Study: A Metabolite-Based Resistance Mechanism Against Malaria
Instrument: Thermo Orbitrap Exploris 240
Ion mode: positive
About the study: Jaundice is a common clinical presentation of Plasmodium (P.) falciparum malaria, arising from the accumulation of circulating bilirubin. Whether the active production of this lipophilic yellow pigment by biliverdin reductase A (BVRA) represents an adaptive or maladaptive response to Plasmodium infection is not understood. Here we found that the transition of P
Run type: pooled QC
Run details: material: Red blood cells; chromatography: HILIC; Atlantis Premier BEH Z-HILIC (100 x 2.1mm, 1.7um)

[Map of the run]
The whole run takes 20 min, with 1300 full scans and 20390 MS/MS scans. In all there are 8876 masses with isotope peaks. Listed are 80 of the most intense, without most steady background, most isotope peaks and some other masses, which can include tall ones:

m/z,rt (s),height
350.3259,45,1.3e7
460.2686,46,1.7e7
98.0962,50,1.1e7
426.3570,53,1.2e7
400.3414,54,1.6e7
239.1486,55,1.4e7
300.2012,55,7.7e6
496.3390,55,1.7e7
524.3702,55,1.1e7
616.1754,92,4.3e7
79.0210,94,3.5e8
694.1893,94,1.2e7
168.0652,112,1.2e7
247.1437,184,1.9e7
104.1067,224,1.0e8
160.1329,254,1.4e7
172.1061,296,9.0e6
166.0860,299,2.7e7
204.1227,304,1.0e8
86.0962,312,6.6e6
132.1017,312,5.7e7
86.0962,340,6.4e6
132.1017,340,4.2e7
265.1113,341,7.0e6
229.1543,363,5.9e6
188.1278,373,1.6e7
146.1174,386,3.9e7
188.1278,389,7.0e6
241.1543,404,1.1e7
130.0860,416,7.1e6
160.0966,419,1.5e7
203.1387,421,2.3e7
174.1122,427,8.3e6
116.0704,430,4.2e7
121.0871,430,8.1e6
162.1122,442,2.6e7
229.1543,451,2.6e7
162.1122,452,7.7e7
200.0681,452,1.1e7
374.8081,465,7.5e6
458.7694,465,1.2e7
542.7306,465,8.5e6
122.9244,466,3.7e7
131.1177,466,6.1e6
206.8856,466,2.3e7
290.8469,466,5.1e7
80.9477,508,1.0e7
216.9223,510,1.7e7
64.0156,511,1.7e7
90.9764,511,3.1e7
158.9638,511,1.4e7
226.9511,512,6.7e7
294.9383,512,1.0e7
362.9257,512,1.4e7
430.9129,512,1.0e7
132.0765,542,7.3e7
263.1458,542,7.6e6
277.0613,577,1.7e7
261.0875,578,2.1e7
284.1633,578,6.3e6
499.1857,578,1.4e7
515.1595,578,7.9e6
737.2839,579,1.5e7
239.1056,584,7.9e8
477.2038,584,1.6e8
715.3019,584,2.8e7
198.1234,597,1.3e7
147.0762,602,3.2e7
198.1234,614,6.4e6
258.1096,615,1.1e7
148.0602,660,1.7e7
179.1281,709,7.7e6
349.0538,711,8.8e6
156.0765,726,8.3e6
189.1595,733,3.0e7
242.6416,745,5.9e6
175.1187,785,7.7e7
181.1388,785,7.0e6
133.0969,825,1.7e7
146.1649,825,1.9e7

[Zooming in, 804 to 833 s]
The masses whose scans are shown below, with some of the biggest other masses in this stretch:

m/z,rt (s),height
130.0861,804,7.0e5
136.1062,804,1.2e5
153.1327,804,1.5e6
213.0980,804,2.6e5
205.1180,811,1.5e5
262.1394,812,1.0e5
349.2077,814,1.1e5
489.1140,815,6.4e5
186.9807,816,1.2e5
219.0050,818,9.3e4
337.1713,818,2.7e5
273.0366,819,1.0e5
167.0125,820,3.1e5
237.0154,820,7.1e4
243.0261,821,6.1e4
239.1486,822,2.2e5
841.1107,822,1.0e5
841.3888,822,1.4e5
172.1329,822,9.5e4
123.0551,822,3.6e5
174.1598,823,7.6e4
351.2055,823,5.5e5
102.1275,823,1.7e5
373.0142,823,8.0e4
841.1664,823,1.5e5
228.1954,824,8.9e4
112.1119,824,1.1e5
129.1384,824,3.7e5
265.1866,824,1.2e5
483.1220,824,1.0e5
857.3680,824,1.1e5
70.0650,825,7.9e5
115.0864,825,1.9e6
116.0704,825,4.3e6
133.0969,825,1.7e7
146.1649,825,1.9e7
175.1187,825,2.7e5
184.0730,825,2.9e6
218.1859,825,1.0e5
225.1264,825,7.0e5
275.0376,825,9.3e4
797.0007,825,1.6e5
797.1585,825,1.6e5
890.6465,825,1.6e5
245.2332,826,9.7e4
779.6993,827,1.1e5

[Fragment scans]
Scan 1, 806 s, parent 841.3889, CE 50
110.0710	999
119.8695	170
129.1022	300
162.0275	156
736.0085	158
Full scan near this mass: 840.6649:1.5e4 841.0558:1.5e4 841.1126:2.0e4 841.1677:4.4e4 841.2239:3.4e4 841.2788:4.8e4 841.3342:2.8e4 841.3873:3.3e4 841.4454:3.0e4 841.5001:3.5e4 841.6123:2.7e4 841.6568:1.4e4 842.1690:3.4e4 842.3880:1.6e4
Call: Small ions: 129.1022 C6H13N2O+, 110.0710 C5H8N3+. Possible markers: 110.0710 (histidine immonium). The spectrum may be mixed.

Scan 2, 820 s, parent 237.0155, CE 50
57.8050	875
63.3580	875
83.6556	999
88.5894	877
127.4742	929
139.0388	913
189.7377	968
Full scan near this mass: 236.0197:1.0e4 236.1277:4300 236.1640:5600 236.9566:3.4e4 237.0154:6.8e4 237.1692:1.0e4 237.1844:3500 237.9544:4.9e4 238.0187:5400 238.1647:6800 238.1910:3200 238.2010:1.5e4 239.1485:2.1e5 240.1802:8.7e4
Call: Composition C7H10O7P+; not identified further. This scan alone may not settle the call. Much of the strong signal is not assigned to this ion.

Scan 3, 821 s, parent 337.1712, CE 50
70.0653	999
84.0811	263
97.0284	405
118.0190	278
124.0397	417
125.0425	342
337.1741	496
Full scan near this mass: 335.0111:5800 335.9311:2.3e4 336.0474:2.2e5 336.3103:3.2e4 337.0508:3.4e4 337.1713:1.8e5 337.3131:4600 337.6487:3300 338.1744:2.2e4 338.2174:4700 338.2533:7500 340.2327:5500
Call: Likely formula C12H24N4O7 ([M+H]+, ion C12H25N4O7+). This scan alone may not settle the call. Estimated probability 0.87.
Peak formulas, by exact mass: 70.0653 C4H8N+; 84.0811 C5H10N+; 97.0284 C5H5O2+; 124.0397 C6H6NO2+; 337.1741 precursor

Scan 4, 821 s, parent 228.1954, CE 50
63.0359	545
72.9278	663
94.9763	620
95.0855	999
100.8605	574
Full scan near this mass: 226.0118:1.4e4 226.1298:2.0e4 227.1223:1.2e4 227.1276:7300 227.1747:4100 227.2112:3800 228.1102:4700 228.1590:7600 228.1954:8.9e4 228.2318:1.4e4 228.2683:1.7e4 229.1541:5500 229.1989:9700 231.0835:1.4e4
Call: Composition C13H26NO2+; not identified further. Much of the strong signal is not assigned to this ion.

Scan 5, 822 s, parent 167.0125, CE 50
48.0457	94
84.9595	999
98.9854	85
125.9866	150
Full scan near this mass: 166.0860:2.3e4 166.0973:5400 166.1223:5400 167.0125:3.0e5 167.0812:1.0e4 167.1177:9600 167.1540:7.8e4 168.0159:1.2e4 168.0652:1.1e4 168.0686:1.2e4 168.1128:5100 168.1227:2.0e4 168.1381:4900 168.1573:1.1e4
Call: Likely inorganic or metal-containing ion. Estimated probability 0.65.

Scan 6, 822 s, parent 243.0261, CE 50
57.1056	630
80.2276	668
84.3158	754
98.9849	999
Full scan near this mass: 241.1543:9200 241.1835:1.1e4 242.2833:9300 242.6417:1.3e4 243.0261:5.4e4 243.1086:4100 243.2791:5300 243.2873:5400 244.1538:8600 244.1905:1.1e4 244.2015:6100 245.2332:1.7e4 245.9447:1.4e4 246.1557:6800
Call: Composition C6H12O8P+; not identified further. This scan alone may not settle the call. Much of the strong signal is not assigned to this ion.

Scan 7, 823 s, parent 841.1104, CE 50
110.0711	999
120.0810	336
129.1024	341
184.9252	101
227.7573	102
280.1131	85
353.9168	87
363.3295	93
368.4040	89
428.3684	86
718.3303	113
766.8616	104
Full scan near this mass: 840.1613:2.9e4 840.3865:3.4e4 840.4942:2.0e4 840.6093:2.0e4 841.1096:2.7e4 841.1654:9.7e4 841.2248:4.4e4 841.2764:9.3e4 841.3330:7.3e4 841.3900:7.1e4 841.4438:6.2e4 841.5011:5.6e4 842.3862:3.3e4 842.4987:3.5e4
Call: Small ions: 129.1024 C6H13N2O+, 120.0810 C8H10N+, 110.0711 C5H8N3+. Possible markers: 120.0810 (phenylalanine immonium), 110.0711 (histidine immonium). The spectrum may be mixed.

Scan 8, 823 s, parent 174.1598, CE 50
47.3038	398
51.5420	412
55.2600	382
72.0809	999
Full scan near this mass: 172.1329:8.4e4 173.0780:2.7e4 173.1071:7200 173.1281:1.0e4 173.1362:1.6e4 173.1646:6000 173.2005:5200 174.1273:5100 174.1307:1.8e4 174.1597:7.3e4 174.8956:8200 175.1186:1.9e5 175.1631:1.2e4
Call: Best ion formula, uncertain: C8H20N3O+. This scan alone may not settle the call. Much of the strong signal is not assigned to this ion.

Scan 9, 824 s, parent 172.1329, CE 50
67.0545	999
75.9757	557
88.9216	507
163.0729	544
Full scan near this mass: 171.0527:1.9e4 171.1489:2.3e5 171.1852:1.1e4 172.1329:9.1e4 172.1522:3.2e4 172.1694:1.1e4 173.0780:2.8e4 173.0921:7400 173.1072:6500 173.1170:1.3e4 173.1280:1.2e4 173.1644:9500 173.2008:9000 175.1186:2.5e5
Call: Composition C9H18NO2+; not identified further. Much of the strong signal is not assigned to this ion.

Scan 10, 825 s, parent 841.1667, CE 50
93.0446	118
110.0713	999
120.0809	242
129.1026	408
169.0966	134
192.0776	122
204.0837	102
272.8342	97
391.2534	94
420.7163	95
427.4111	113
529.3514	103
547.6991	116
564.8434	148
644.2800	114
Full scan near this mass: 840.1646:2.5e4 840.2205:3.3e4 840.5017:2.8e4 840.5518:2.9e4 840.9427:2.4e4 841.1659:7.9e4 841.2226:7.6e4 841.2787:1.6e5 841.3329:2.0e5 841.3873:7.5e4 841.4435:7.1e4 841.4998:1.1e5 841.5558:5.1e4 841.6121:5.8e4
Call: Small ions: 169.0966 C8H13N2O2+, 129.1026 C6H13N2O+, 120.0809 C8H10N+, 110.0713 C5H8N3+, 93.0446 C5H5N2+. Possible markers: 120.0809 (phenylalanine immonium), 110.0713 (histidine immonium). The spectrum may be mixed.

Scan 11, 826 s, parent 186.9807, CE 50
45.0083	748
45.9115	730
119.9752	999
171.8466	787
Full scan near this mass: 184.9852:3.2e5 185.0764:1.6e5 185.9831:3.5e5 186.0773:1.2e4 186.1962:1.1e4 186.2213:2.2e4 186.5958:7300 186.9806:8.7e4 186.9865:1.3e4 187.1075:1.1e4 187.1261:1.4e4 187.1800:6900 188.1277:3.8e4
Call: Likely inorganic or metal-containing ion. Estimated probability 0.65.

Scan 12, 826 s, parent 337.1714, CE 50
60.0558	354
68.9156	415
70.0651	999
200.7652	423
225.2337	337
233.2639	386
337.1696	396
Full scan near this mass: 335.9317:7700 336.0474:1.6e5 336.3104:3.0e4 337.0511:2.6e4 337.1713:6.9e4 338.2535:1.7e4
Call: Composition C12H25N4O7+; not identified further. This scan alone may not settle the call.

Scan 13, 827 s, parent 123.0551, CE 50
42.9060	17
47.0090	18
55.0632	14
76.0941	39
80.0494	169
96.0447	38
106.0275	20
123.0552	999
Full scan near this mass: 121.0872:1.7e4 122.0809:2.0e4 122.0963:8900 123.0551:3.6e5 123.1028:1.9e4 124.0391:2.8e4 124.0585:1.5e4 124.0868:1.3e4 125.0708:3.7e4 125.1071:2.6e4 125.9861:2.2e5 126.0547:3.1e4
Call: Likely formula C6H6N2O ([M+H]+, ion C6H7N2O+). This scan alone may not settle the call. Estimated probability 0.89.
Peak formulas, by exact mass: 80.0494 C5H6N+; 96.0447 C5H6NO+; 123.0552 precursor
Structure candidates for C6H6N2O [M+H]+, most likely first: Nicotinamide, NC(=O)c1cccnc1 (0.44); Isonicotinamide, NC(=O)c1ccncc1 (0.32); none of these (0.24)

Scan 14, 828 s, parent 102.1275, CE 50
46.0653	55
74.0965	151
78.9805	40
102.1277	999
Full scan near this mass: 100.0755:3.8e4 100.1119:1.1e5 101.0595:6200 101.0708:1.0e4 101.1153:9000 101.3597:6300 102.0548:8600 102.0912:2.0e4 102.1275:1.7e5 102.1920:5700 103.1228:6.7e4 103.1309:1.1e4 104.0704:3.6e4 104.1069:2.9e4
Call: Likely formula C6H15N ([M+H]+, ion C6H16N+). Estimated probability 0.83. Class: Organonitrogen compounds.
Peak formulas, by exact mass: 46.0653 C2H8N+; 74.0965 C4H12N+; 102.1277 precursor
Structure candidates for C6H15N [M+H]+, most likely first: Triethylamine, CCN(CC)CC (0.48); hexylamine, CCCCCCN (0.05); none of these (0.47)

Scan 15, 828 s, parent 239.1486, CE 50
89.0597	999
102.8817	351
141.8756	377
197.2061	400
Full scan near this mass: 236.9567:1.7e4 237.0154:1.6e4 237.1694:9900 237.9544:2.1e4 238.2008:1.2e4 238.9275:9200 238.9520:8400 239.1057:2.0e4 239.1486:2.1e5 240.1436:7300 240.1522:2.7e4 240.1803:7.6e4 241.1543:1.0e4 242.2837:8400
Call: Composition C10H23O6+; not identified further. This scan alone may not settle the call.

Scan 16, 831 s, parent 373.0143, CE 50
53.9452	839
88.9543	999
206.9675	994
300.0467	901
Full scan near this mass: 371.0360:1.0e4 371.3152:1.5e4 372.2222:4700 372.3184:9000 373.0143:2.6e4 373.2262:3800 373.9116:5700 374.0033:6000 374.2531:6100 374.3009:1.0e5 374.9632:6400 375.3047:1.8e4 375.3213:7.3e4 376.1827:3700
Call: Likely inorganic or metal-containing ion. Estimated probability 0.65.

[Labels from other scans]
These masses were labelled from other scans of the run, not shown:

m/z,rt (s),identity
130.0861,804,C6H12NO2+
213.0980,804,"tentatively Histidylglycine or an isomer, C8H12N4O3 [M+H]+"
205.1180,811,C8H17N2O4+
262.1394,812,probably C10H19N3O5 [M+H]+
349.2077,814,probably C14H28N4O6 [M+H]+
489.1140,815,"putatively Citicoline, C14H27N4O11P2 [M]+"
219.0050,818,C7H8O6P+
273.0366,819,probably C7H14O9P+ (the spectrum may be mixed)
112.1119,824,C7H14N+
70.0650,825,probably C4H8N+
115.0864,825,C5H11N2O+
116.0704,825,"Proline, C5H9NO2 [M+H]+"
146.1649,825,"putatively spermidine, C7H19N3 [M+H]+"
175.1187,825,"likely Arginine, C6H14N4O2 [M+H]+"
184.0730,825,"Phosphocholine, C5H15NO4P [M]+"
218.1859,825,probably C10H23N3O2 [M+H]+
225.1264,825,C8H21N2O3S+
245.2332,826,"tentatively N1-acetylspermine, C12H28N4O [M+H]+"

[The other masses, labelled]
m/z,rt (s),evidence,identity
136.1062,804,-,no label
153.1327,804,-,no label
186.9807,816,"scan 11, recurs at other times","probably an inorganic or metal-containing ion (perhaps background, or a peak's tail)"
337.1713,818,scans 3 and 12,probably C12H24N4O7 [M+H]+
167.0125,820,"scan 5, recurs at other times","probably an inorganic or metal-containing ion (perhaps background, or a peak's tail)"
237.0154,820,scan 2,probably C7H10O7P+ (the spectrum may be mixed)
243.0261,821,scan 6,probably C6H12O8P+ (the spectrum may be mixed)
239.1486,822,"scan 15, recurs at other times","probably C10H23O6+ (perhaps background, or a peak's tail)"
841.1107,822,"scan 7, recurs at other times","no label (perhaps background, or a peak's tail)"
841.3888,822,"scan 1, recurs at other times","no label (perhaps background, or a peak's tail)"
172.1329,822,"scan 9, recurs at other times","probably C9H18NO2+ (the spectrum may be mixed) (perhaps background, or a peak's tail)"
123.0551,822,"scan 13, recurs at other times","probably C6H6N2O [M+H]+ (perhaps background, or a peak's tail)"
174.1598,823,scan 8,tentatively C8H20N3O+ (the spectrum may be mixed)
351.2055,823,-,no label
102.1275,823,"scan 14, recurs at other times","probably C6H15N [M+H]+ (perhaps background, or a peak's tail)"
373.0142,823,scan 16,probably an inorganic or metal-containing ion
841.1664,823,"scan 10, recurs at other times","no label (perhaps background, or a peak's tail)"
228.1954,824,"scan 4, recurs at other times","probably C13H26NO2+ (the spectrum may be mixed) (perhaps background, or a peak's tail)"
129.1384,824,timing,probably [M+H-NH3]+ of the molecule that gives 146.1649 (putatively spermidine)
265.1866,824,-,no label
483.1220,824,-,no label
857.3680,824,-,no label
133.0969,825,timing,probably [M+NH4]+ of the molecule that gives 116.0704 (Proline)
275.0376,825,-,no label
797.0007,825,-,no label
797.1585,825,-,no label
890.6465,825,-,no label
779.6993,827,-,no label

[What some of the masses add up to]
- At 825 s, 2 masses probably come from one molecule, putatively spermidine (C7H19N3): 146.1649 [M+H]+ and 129.1384 [M+H-NH3]+.
- At 825 s, 2 masses probably come from one molecule, Proline (C5H9NO2): 116.0704 [M+H]+ and 133.0969 [M+NH4]+.